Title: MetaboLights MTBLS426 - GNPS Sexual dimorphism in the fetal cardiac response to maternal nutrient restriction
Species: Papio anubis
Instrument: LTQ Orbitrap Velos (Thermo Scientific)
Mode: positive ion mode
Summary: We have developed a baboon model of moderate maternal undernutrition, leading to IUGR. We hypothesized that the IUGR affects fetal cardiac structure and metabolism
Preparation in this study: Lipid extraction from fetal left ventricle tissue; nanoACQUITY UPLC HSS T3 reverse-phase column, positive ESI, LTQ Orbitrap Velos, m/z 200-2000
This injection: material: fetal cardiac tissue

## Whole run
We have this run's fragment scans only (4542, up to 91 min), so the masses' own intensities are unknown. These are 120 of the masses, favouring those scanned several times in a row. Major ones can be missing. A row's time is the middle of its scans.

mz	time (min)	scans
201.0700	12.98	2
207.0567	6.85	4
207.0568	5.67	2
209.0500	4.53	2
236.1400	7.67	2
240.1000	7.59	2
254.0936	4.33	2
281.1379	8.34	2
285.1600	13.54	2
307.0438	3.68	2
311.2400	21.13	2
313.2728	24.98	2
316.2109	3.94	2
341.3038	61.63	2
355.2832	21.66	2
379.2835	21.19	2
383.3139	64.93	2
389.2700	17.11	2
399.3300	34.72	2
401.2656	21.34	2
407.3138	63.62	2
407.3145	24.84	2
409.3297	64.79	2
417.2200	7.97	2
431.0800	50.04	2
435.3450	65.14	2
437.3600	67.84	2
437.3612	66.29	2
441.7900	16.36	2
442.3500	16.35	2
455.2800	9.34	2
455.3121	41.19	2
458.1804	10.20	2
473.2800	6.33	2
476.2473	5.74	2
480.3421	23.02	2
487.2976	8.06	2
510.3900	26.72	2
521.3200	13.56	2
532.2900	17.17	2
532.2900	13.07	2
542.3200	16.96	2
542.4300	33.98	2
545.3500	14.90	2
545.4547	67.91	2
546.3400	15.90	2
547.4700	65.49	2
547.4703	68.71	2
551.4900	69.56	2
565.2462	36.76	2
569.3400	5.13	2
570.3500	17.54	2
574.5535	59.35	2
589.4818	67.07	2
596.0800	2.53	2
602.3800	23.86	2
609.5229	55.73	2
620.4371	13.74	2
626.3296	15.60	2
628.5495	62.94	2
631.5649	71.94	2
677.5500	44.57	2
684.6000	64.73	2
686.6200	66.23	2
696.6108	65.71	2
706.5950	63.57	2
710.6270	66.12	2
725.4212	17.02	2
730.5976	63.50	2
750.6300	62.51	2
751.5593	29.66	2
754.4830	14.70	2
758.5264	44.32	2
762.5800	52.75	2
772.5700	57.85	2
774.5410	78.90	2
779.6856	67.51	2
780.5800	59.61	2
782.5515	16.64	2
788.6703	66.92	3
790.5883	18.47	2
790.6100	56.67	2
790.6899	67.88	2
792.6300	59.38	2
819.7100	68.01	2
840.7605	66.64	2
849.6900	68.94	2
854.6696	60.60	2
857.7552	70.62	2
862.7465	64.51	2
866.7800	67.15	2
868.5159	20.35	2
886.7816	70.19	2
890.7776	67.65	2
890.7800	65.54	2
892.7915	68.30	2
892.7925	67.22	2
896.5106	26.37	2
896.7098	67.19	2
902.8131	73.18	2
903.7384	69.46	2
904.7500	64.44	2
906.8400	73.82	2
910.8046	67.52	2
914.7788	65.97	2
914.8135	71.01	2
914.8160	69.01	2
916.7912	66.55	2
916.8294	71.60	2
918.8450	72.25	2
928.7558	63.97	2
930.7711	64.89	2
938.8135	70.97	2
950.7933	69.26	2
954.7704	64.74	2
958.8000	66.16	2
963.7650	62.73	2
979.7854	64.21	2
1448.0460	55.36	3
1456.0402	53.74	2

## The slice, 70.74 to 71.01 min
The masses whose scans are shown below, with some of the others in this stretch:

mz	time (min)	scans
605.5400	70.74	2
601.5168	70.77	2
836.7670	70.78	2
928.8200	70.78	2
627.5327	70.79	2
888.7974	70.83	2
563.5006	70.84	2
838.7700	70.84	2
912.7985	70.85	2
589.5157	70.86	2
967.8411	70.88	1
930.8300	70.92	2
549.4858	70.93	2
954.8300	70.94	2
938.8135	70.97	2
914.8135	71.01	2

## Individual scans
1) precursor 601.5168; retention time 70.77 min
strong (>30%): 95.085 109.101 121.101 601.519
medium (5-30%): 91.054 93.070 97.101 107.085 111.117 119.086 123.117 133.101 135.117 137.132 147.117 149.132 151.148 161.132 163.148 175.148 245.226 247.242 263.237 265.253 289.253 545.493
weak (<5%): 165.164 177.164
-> C39H69O4+; most likely C39H70O5 as [M+H-H2O]+. No structure assigned. Estimated probability 0.85.
Peaks: m/z 601.519 C39H69O4+ precursor; m/z 545.493 C36H65O3+ (C3H4O lost); m/z 289.253 C20H33O+; m/z 265.253 C18H33O+; m/z 263.237 C18H31O+; m/z 247.242 C18H31+; m/z 245.226 C18H29+; m/z 177.164 C13H21+; m/z 175.148 C13H19+; m/z 165.164 C12H21+; m/z 163.148 C12H19+; m/z 161.132 C12H17+; m/z 151.148 C11H19+; m/z 149.132 C11H17+; m/z 147.117 C11H15+; m/z 137.132 C10H17+; m/z 135.117 C10H15+; m/z 133.101 C10H13+; m/z 123.117 C9H15+; m/z 121.101 C9H13+; m/z 119.086 C9H11+; m/z 111.117 C8H15+; m/z 109.101 C8H13+; m/z 107.085 C8H11+; m/z 97.101 C7H13+; m/z 95.085 C7H11+; m/z 93.070 C7H9+; m/z 91.054 C7H7+

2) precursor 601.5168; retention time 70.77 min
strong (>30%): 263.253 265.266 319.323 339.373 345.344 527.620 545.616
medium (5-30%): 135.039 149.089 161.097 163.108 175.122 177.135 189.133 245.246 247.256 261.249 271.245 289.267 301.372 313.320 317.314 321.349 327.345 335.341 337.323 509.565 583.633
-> Tentative composition C39H69O4+. This scan alone may not settle the call. Some main peaks are unassigned, so the spectrum may be mixed.

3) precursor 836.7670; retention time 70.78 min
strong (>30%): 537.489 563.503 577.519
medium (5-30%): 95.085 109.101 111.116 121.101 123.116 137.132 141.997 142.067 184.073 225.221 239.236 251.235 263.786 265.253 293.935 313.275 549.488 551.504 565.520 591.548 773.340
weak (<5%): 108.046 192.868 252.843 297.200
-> Level 3: TG 49:1 | C52H98O6 | [M+NH4]+.
Peaks: m/z 577.519 C37H69O4+; m/z 565.520 C36H69O4+; m/z 563.503 C36H67O4+; m/z 551.504 C35H67O4+; m/z 549.488 C35H65O4+; m/z 537.489 C34H65O4+; m/z 265.253 C18H33O+; m/z 239.236 C16H31O+; m/z 225.221 C15H29O+; m/z 137.132 C10H17+; m/z 123.116 C9H15+; m/z 121.101 C9H13+; m/z 111.116 C8H15+; m/z 109.101 C8H13+; m/z 95.085 C7H11+

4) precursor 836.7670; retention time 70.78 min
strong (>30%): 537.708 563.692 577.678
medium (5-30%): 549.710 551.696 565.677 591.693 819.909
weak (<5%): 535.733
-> The ion is C52H102NO6+. This scan alone may not settle the call.

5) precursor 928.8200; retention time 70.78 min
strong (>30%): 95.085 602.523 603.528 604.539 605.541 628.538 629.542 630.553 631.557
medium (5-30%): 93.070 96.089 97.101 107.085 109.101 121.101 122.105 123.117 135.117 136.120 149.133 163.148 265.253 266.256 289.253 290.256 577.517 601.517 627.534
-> Fragments with one fitting formula: 163.148 C12H19+, 149.133 C11H17+, 135.117 C10H15+, 123.117 C9H15+, 121.101 C9H13+, 109.101 C8H13+, 107.085 C8H11+, 97.101 C7H13+, 95.085 C7H11+, 93.070 C7H9+. No confident formula. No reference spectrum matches.

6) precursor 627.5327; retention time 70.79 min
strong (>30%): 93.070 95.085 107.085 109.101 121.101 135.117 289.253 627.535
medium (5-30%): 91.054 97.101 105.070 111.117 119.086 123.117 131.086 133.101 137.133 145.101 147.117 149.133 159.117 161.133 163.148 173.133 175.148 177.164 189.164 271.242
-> C41H71O4+; most likely C41H72O5 as [M+H-H2O]+. No structure assigned. Estimated probability 0.99.
Peaks: m/z 627.535 C41H71O4+ precursor; m/z 289.253 C20H33O+; m/z 271.242 C20H31+; m/z 189.164 C14H21+; m/z 177.164 C13H21+; m/z 175.148 C13H19+; m/z 173.133 C13H17+; m/z 163.148 C12H19+; m/z 161.133 C12H17+; m/z 159.117 C12H15+; m/z 149.133 C11H17+; m/z 147.117 C11H15+; m/z 145.101 C11H13+; m/z 137.133 C10H17+; m/z 135.117 C10H15+; m/z 133.101 C10H13+; m/z 131.086 C10H11+; m/z 123.117 C9H15+; m/z 121.101 C9H13+; m/z 119.086 C9H11+; m/z 111.117 C8H15+; m/z 109.101 C8H13+; m/z 107.085 C8H11+; m/z 105.070 C8H9+; m/z 97.101 C7H13+; m/z 95.085 C7H11+; m/z 93.070 C7H9+; m/z 91.054 C7H7+

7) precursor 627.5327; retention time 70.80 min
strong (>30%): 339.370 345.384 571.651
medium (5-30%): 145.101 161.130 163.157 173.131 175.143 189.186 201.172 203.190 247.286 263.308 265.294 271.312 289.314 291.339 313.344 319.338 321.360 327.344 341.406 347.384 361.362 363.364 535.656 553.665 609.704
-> The ion is C41H71O4+. This scan alone may not settle the call. Some main peaks are unassigned, so the spectrum may be mixed.

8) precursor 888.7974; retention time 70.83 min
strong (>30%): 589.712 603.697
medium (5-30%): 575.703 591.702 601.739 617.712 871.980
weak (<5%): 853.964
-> The ion is C56H106NO6+. This scan alone may not settle the call.

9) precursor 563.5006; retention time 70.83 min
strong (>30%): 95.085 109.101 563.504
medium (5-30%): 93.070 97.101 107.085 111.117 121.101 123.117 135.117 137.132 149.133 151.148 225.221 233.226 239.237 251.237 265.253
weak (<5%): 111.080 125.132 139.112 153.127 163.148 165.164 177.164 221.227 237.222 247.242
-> Tentative composition C36H67O4+.
Peaks: m/z 563.504 C36H67O4+ precursor; m/z 265.253 C18H33O+; m/z 251.237 C17H31O+; m/z 247.242 C18H31+; m/z 239.237 C16H31O+; m/z 233.226 C17H29+; m/z 225.221 C15H29O+; m/z 165.164 C12H21+; m/z 163.148 C12H19+; m/z 153.127 C10H17O+; m/z 151.148 C11H19+; m/z 149.133 C11H17+; m/z 139.112 C9H15O+; m/z 137.132 C10H17+; m/z 135.117 C10H15+; m/z 125.132 C9H17+; m/z 123.117 C9H15+; m/z 121.101 C9H13+; m/z 111.117 C8H15+; m/z 111.080 C7H11O+; m/z 109.101 C8H13+; m/z 107.085 C8H11+; m/z 97.101 C7H13+; m/z 95.085 C7H11+; m/z 93.070 C7H9+

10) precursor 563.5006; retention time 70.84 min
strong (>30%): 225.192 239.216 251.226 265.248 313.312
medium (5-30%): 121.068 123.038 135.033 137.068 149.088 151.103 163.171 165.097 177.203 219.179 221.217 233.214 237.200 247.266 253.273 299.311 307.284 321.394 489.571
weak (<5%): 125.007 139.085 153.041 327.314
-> The ion is C36H67O4+. This scan alone may not settle the call. Some main peaks are unassigned, so the spectrum may be mixed.

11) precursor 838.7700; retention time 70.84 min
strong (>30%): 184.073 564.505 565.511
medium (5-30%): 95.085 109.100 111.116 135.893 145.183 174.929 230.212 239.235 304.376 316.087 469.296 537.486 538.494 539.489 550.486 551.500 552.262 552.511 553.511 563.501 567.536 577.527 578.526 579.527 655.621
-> Fragments with one fitting formula: 111.116 C8H15+, 109.100 C8H13+, 95.085 C7H11+. No confident formula. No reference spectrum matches.

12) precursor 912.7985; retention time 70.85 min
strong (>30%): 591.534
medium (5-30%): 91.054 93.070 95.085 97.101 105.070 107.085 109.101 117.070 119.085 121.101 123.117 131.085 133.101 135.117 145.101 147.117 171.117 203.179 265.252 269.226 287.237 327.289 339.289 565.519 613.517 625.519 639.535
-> Lipid: TG 55:5 (C58H102O6, [M+NH4]+). Only the total of carbons and double bonds is known.
Peaks: m/z 639.535 C42H71O4+; m/z 625.519 C41H69O4+; m/z 613.517 C40H69O4+; m/z 591.534 C38H71O4+; m/z 565.519 C36H69O4+; m/z 339.289 C21H39O3+; m/z 327.289 C20H39O3+; m/z 287.237 C20H31O+; m/z 269.226 C20H29+; m/z 265.252 C18H33O+; m/z 203.179 C15H23+; m/z 171.117 C13H15+; m/z 147.117 C11H15+; m/z 145.101 C11H13+; m/z 135.117 C10H15+; m/z 133.101 C10H13+; m/z 131.085 C10H11+; m/z 123.117 C9H15+; m/z 121.101 C9H13+; m/z 119.085 C9H11+; m/z 117.070 C9H9+; m/z 109.101 C8H13+; m/z 107.085 C8H11+; m/z 105.070 C8H9+; m/z 97.101 C7H13+; m/z 95.085 C7H11+; m/z 93.070 C7H9+; m/z 91.054 C7H7+

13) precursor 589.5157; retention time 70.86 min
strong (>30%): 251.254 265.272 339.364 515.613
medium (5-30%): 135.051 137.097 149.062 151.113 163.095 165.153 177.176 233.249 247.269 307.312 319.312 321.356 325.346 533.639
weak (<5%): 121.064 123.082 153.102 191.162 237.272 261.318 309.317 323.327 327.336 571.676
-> The ion is C38H69O4+. This scan alone may not settle the call. Some main peaks are unassigned, so the spectrum may be mixed.

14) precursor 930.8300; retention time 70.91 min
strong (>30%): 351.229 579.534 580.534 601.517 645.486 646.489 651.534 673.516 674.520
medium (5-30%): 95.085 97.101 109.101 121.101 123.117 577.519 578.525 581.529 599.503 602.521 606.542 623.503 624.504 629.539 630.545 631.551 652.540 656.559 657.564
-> Fragments with one fitting formula: 123.117 C9H15+, 121.101 C9H13+, 109.101 C8H13+, 97.101 C7H13+, 95.085 C7H11+. No confident formula. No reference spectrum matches.

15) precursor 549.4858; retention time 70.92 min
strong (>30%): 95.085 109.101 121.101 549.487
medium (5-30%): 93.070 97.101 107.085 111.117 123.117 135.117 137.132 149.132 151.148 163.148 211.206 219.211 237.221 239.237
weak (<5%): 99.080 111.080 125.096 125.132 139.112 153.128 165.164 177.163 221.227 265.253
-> C35H65O4+; most likely C35H66O5 as [M+H-H2O]+. No structure assigned. Estimated probability 0.92.
Peaks: m/z 549.487 C35H65O4+ precursor; m/z 265.253 C18H33O+; m/z 239.237 C16H31O+; m/z 237.221 C16H29O+; m/z 221.227 C16H29+; m/z 219.211 C16H27+; m/z 211.206 C14H27O+; m/z 177.163 C13H21+; m/z 163.148 C12H19+; m/z 153.128 C10H17O+; m/z 151.148 C11H19+; m/z 149.132 C11H17+; m/z 139.112 C9H15O+; m/z 137.132 C10H17+; m/z 135.117 C10H15+; m/z 125.132 C9H17+; m/z 123.117 C9H15+; m/z 121.101 C9H13+; m/z 111.117 C8H15+; m/z 111.080 C7H11O+; m/z 109.101 C8H13+; m/z 107.085 C8H11+; m/z 97.101 C7H13+; m/z 95.085 C7H11+; m/z 93.070 C7H9+

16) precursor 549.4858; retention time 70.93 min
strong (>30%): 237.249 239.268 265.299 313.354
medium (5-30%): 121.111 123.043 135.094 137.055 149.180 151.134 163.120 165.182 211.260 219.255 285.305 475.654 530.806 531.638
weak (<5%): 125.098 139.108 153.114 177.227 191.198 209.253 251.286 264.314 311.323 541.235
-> The ion is C35H65O4+. This scan alone may not settle the call. Some main peaks are unassigned, so the spectrum may be mixed.

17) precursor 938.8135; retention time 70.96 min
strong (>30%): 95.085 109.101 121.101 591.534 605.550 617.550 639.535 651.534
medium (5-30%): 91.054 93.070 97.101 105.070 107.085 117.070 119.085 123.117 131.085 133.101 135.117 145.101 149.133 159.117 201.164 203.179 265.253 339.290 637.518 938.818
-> Level 3: TG 57:6 | C60H104O6 | [M+NH4]+. Sum composition; the individual chains are not resolved.
Peaks: m/z 938.818 C60H108NO6+ precursor; m/z 651.534 C43H71O4+; m/z 639.535 C42H71O4+; m/z 637.518 C42H69O4+; m/z 617.550 C40H73O4+; m/z 605.550 C39H73O4+; m/z 591.534 C38H71O4+; m/z 339.290 C21H39O3+; m/z 265.253 C18H33O+; m/z 203.179 C15H23+; m/z 201.164 C15H21+; m/z 159.117 C12H15+; m/z 149.133 C11H17+; m/z 145.101 C11H13+; m/z 135.117 C10H15+; m/z 133.101 C10H13+; m/z 131.085 C10H11+; m/z 123.117 C9H15+; m/z 121.101 C9H13+; m/z 119.085 C9H11+; m/z 117.070 C9H9+; m/z 109.101 C8H13+; m/z 107.085 C8H11+; m/z 105.070 C8H9+; m/z 97.101 C7H13+; m/z 95.085 C7H11+; m/z 93.070 C7H9+; m/z 91.054 C7H7+

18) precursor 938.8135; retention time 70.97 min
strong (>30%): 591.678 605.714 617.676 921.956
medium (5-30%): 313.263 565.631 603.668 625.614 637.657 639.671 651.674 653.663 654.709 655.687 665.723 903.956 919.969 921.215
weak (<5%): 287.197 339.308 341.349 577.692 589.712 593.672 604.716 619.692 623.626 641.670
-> Tentative composition C60H108NO6+.

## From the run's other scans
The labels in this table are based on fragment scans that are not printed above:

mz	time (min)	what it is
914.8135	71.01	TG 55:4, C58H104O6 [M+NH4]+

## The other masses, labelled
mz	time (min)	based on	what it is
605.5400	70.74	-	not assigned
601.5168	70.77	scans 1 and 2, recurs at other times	probably C39H70O5 [M+H-H2O]+ (perhaps background, or a peak's tail)
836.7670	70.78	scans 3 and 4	TG 49:1, C52H98O6 [M+NH4]+
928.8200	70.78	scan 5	not assigned
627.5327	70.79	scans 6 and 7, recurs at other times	probably C41H72O5 [M+H-H2O]+ (perhaps background, or a peak's tail)
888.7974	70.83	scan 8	probably C56H106NO6+
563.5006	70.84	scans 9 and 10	tentatively C36H67O4+
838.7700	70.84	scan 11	not assigned
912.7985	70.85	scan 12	TG 55:5, C58H102O6 [M+NH4]+
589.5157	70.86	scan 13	probably C38H69O4+ (the spectrum may be mixed)
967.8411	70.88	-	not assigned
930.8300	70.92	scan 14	not assigned
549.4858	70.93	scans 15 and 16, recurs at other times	probably C35H66O5 [M+H-H2O]+ (perhaps background, or a peak's tail)
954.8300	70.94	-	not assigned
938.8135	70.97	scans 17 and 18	TG 57:6, C60H104O6 [M+NH4]+